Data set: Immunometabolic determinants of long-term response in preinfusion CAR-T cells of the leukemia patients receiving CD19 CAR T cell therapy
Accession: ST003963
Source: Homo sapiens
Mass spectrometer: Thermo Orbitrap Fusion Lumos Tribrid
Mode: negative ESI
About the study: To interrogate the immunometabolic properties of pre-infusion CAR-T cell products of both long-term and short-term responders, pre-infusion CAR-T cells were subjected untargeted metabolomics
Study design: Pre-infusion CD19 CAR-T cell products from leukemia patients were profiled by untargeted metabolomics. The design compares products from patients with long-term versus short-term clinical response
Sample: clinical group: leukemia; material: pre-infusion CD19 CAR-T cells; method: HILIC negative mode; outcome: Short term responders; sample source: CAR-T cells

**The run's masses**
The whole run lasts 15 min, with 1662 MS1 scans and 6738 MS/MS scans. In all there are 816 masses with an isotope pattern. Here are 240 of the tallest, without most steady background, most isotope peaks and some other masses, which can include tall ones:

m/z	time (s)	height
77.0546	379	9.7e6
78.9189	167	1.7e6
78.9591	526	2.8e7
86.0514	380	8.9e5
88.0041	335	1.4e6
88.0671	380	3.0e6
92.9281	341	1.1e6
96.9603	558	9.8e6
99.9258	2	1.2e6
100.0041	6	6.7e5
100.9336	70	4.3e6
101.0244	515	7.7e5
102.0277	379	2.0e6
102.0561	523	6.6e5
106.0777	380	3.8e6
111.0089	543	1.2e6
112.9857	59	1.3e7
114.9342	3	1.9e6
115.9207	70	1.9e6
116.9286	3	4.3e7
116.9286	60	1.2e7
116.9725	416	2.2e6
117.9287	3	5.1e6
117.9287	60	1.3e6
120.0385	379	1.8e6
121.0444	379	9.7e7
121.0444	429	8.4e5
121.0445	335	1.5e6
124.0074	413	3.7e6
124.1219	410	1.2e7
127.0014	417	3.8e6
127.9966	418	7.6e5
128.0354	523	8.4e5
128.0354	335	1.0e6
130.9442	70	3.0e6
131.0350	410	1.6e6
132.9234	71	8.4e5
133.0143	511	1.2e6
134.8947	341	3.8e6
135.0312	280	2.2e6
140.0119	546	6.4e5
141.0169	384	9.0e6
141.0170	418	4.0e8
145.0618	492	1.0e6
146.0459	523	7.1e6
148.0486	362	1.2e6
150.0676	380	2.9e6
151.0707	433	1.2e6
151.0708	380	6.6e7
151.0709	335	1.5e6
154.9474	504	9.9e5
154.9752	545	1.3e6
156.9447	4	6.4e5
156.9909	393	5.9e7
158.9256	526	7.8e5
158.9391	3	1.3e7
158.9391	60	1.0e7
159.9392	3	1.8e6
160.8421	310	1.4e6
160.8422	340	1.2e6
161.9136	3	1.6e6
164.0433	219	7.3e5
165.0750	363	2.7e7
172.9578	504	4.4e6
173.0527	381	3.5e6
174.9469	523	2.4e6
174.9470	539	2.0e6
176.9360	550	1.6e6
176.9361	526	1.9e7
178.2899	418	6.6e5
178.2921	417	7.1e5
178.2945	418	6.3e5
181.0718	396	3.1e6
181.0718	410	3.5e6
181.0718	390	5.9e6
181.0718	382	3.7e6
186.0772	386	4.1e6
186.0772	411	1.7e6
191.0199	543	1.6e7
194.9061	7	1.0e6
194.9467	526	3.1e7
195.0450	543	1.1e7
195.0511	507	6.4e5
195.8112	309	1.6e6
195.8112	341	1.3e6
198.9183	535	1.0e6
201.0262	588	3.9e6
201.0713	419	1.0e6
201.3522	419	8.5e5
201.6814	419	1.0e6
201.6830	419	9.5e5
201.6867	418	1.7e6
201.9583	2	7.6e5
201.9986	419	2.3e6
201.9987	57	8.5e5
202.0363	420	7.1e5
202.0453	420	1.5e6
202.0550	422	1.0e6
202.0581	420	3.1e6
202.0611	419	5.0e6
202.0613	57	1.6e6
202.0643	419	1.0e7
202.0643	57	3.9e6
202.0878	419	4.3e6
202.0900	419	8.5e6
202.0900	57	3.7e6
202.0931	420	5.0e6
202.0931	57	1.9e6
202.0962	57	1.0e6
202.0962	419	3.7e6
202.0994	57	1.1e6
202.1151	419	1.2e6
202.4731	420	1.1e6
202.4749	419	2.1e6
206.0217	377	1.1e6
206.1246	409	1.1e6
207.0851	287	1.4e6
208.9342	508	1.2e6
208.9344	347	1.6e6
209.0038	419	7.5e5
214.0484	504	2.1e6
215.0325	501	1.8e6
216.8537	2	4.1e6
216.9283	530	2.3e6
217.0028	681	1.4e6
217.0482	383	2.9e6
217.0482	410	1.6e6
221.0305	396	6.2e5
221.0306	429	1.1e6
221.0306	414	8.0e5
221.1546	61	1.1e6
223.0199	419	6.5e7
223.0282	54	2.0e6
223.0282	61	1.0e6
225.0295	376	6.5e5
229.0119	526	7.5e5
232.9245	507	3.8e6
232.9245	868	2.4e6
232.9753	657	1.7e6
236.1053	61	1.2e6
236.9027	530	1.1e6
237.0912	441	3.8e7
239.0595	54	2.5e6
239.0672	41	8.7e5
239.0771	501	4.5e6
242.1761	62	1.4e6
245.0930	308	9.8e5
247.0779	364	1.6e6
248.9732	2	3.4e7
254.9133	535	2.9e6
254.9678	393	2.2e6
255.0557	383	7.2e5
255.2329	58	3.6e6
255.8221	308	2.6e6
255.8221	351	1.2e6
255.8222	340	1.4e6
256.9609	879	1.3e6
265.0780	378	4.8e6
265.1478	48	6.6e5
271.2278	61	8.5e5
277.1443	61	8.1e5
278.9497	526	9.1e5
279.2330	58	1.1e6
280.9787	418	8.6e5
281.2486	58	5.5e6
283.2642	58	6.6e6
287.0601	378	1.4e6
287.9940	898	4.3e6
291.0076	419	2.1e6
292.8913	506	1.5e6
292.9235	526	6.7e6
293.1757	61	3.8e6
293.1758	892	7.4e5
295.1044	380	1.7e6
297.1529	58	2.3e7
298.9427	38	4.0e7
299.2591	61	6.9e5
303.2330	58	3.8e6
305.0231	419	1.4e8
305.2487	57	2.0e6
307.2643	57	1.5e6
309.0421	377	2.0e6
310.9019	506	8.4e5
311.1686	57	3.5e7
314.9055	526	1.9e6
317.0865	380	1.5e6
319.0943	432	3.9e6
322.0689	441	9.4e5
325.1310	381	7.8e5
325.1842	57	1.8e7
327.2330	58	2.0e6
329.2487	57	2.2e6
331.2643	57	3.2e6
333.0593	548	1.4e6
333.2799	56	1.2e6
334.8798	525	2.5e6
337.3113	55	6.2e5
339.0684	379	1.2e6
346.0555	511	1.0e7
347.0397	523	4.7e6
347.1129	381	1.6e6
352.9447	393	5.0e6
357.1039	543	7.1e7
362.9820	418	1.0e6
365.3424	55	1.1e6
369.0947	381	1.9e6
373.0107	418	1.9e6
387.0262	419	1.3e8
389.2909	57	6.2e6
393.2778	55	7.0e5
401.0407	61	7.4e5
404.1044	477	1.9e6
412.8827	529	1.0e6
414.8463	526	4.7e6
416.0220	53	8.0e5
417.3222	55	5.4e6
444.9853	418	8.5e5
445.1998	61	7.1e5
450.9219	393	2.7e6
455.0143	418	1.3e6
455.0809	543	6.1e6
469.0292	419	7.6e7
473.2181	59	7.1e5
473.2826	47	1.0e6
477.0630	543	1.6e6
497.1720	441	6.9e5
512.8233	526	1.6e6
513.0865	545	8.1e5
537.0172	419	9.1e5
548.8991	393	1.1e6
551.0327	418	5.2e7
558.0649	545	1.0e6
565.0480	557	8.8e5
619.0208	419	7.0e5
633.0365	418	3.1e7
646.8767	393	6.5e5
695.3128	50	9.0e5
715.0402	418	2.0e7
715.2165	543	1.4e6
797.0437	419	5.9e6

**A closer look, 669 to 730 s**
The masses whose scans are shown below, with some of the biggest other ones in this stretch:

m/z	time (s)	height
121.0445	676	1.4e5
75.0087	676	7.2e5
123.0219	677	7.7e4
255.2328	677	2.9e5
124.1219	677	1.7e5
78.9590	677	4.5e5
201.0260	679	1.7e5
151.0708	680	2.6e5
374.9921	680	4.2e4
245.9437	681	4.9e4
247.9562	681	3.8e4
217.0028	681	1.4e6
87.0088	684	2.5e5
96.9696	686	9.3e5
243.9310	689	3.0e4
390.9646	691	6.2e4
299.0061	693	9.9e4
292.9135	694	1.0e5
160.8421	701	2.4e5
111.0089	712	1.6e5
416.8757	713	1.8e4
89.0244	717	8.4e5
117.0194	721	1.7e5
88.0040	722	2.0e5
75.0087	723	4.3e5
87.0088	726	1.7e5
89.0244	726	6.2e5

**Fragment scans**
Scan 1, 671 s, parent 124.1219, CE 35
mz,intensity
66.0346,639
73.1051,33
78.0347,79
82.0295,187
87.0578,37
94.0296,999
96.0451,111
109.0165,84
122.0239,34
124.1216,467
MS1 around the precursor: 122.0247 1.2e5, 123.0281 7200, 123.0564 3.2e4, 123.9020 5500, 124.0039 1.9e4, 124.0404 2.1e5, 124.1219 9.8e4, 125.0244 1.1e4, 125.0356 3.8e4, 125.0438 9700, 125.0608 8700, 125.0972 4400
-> No confident formula. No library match. The spectrum may be mixed.

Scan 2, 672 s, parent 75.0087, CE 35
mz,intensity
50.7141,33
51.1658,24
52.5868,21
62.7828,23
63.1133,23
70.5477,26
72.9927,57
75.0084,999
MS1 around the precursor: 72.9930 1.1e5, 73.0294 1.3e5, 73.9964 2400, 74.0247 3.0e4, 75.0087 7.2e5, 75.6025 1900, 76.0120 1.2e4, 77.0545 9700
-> Composition C2H3O3-; not identified further. This scan alone may not settle the call.

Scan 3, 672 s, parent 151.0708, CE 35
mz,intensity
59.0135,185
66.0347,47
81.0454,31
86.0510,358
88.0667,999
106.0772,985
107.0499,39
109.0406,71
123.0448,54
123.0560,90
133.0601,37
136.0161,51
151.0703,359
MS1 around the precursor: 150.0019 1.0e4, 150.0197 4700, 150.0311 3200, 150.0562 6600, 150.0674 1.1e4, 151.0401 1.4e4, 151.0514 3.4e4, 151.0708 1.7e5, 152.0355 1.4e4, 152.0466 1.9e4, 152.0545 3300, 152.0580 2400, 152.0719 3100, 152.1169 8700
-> By mass alone: 59.0135 C2H3O2-. No confident formula. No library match.

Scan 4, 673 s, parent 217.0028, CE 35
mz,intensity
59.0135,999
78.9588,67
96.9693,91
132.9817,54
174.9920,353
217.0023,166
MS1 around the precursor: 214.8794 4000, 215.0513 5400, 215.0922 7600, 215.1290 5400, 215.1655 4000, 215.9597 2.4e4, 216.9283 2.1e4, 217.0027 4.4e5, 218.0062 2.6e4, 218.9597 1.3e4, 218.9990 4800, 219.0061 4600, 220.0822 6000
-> Mass differences fit C2H2O to 174.9920. By mass alone: 59.0135 C2H3O2-. No confident formula. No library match.

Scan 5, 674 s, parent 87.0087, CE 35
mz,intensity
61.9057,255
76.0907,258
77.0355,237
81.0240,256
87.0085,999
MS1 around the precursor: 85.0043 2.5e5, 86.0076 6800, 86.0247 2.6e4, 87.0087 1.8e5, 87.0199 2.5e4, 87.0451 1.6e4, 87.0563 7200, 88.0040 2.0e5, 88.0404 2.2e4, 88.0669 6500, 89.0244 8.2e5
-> Composition C3H3O3-; not identified further.

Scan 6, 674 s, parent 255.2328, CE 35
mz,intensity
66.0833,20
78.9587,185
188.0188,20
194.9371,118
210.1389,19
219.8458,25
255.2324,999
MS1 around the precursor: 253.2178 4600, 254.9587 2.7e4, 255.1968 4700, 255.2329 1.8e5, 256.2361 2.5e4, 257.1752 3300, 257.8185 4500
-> Ion formula probably C16H31O2-.

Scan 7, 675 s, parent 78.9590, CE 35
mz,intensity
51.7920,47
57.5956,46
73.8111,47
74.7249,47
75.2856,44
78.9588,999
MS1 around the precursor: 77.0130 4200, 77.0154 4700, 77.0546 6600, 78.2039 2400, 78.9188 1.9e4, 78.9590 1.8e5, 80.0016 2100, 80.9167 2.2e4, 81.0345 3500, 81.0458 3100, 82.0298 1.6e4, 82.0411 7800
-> Ion formula probably CClO2-. This scan alone may not settle the call.

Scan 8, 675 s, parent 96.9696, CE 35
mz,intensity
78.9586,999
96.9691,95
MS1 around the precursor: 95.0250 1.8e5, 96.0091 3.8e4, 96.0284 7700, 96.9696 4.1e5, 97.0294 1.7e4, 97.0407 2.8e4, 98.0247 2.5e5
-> Mass differences fit H2O to 78.9586. Ion formula probably CH2ClO3-. Another ion of the same compound would help confirm this.

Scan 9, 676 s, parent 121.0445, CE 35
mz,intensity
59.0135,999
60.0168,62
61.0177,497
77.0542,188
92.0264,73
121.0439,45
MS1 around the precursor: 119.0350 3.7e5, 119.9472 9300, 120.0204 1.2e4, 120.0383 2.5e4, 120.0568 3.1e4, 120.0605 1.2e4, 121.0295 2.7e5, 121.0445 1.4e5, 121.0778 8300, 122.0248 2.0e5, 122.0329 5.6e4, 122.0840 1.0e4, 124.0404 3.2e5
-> No confident formula. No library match. The spectrum may be mixed.

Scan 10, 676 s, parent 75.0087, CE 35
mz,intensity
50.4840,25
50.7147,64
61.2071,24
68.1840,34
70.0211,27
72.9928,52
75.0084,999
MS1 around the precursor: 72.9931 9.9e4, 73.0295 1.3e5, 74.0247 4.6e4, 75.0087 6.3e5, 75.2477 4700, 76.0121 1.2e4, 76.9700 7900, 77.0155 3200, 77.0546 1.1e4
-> Ion formula probably C2H3O3-.

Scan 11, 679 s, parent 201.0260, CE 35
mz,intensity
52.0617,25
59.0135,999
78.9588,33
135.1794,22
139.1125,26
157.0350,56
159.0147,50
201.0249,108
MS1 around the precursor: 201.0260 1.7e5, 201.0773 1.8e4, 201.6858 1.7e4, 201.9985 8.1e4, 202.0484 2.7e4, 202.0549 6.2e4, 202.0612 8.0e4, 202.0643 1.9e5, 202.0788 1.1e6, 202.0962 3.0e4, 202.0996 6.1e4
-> By mass alone: 59.0135 C2H3O2-. Candidate ion formulas, none certain: C5H5N4O5- 0.44. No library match.

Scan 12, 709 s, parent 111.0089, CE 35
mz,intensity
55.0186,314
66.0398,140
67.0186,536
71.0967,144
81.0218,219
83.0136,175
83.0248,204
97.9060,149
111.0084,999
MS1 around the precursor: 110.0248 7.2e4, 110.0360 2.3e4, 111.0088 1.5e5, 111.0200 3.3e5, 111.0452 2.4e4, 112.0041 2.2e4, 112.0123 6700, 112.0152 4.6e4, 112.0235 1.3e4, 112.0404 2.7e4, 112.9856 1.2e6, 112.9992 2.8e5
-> Mass differences fit CO to 83.0136, CO2 to 67.0186. C5H3O3-; most likely C5H4O3 as [M-H]-. No structure assigned. This scan alone may not settle the call. The spectrum may be mixed.
Structure candidates for C5H4O3 [M-H]-, most likely first: 5-hydroxyfuran-2-carbaldehyde, O=Cc1ccc(O)o1, p=17% | 5-hydroxypyran-2-one, O=c1ccc(O)co1, p=6% | 4-hydroxy-5-methylidenefuran-2-one, C=C1OC(=O)C=C1O, p=4% | 3-hydroxy-2H-pyran-2-one, O=c1occcc1O, p=3% | 3-Furoic acid, O=C(O)c1ccoc1, p=3% | something else, p=67%

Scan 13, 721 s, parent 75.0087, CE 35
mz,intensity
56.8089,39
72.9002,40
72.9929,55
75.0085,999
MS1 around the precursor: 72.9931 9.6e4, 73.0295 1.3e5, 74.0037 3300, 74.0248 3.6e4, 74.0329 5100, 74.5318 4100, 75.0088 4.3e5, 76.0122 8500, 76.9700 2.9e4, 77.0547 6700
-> Composition C2H3O3-; not identified further. This scan alone may not settle the call.

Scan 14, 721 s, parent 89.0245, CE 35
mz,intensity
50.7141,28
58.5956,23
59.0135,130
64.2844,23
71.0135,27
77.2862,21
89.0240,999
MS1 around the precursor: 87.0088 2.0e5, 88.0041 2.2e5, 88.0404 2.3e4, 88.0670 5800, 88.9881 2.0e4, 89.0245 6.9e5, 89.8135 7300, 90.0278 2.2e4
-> Mass differences fit H2O to 71.0135, CH2O to 59.0135. Assigned product ions: 71.0135 C3H3O2-, 59.0135 C2H3O2-. C3H5O3-; most likely C3H6O3 as [M-H]-. No structure assigned.
Structure candidates for C3H6O3 [M-H]-, most likely first: Glyceraldehyde, O=CC(O)CO, p=18% | 3-hydroxypropionic acid, O=C(O)CCO, p=16% | Lactic acid, CC(O)C(=O)O, p=5% | something else, p=61%

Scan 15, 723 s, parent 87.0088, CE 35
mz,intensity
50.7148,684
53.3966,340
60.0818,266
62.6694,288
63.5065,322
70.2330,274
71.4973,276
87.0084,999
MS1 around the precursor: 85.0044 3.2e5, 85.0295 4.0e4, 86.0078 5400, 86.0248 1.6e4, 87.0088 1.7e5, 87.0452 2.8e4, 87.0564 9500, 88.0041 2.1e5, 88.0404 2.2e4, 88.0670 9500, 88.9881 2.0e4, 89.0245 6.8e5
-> Ion formula probably C3H3O3-. This scan alone may not settle the call. Much of the strong signal is not assigned to this ion.

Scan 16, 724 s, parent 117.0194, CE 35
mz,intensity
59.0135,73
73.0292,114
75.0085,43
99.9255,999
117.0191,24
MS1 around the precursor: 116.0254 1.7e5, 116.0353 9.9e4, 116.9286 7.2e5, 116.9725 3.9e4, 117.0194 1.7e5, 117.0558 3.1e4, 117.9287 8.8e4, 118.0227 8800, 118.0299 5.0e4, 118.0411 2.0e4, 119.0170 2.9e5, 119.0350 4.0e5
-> Assigned product ions: 75.0085 C2H3O3-, 73.0292 C3H5O2-, 59.0135 C2H3O2-. C4H5O4-; most likely C4H6O4 as [M-H]-. No structure assigned. The spectrum may be mixed.

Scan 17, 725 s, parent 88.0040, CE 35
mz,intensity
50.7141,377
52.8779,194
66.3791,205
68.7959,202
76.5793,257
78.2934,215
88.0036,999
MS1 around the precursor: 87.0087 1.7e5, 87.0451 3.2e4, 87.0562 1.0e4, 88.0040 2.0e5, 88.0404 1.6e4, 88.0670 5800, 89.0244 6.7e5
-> Composition C2H2NO3-; not identified further. This scan alone may not settle the call.

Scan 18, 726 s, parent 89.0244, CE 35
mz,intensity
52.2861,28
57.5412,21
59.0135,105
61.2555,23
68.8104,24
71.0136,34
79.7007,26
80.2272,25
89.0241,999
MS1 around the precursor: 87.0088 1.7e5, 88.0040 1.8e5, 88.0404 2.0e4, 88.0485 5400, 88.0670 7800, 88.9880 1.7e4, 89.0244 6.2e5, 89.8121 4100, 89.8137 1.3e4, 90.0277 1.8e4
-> Mass differences fit H2O to 71.0136, CH2O to 59.0135. Assigned product ions: 71.0136 C3H3O2-, 59.0135 C2H3O2-. C3H5O3-; most likely C3H6O3 as [M-H]-. No structure assigned.

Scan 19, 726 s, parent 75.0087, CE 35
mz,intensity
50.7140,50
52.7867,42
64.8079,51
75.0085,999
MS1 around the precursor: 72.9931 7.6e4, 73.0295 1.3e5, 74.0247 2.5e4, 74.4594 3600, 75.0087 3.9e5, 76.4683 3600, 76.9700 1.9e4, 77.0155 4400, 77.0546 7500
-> Composition C2H3O3-; not identified further. This scan alone may not settle the call.

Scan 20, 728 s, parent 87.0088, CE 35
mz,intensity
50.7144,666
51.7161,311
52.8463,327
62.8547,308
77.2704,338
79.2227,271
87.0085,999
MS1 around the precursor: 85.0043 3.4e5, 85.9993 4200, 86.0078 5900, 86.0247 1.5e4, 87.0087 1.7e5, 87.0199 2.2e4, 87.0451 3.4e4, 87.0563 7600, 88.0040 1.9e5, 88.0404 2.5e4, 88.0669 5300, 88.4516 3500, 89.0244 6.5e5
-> Composition C3H3O3-; not identified further. This scan alone may not settle the call. Much of the strong signal is not assigned to this ion.

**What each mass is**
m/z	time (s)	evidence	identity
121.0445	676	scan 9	no label
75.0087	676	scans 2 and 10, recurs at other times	probably C2H3O3- (perhaps background, or a peak's tail)
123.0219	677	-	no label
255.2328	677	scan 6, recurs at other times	tentatively C16H31O2- (perhaps background, or a peak's tail)
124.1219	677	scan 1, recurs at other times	no label (perhaps background, or a peak's tail)
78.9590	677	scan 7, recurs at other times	tentatively CClO2- (perhaps background, or a peak's tail)
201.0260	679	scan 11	no label
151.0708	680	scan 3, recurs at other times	no label (perhaps background, or a peak's tail)
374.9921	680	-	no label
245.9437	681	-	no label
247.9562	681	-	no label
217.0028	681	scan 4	no label
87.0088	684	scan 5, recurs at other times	probably C3H3O3- (perhaps background, or a peak's tail)
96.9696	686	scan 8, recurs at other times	tentatively CH2ClO3- (perhaps background, or a peak's tail)
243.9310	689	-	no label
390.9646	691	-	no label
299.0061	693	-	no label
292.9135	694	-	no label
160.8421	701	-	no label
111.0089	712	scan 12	probably C5H4O3 [M-H]- (the spectrum may be mixed)
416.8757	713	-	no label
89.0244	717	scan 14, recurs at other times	probably C3H6O3 [M-H]- (perhaps background, or a peak's tail)
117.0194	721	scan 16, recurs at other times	probably C4H6O4 [M-H]- (the spectrum may be mixed) (perhaps background, or a peak's tail)
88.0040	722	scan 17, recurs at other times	probably C2H2NO3- (perhaps background, or a peak's tail)
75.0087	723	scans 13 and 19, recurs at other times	probably C2H3O3- (perhaps background, or a peak's tail)
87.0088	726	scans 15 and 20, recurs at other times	tentatively C3H3O3- (the spectrum may be mixed) (perhaps background, or a peak's tail)
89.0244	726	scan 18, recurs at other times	probably C3H6O3 [M-H]- (perhaps background, or a peak's tail)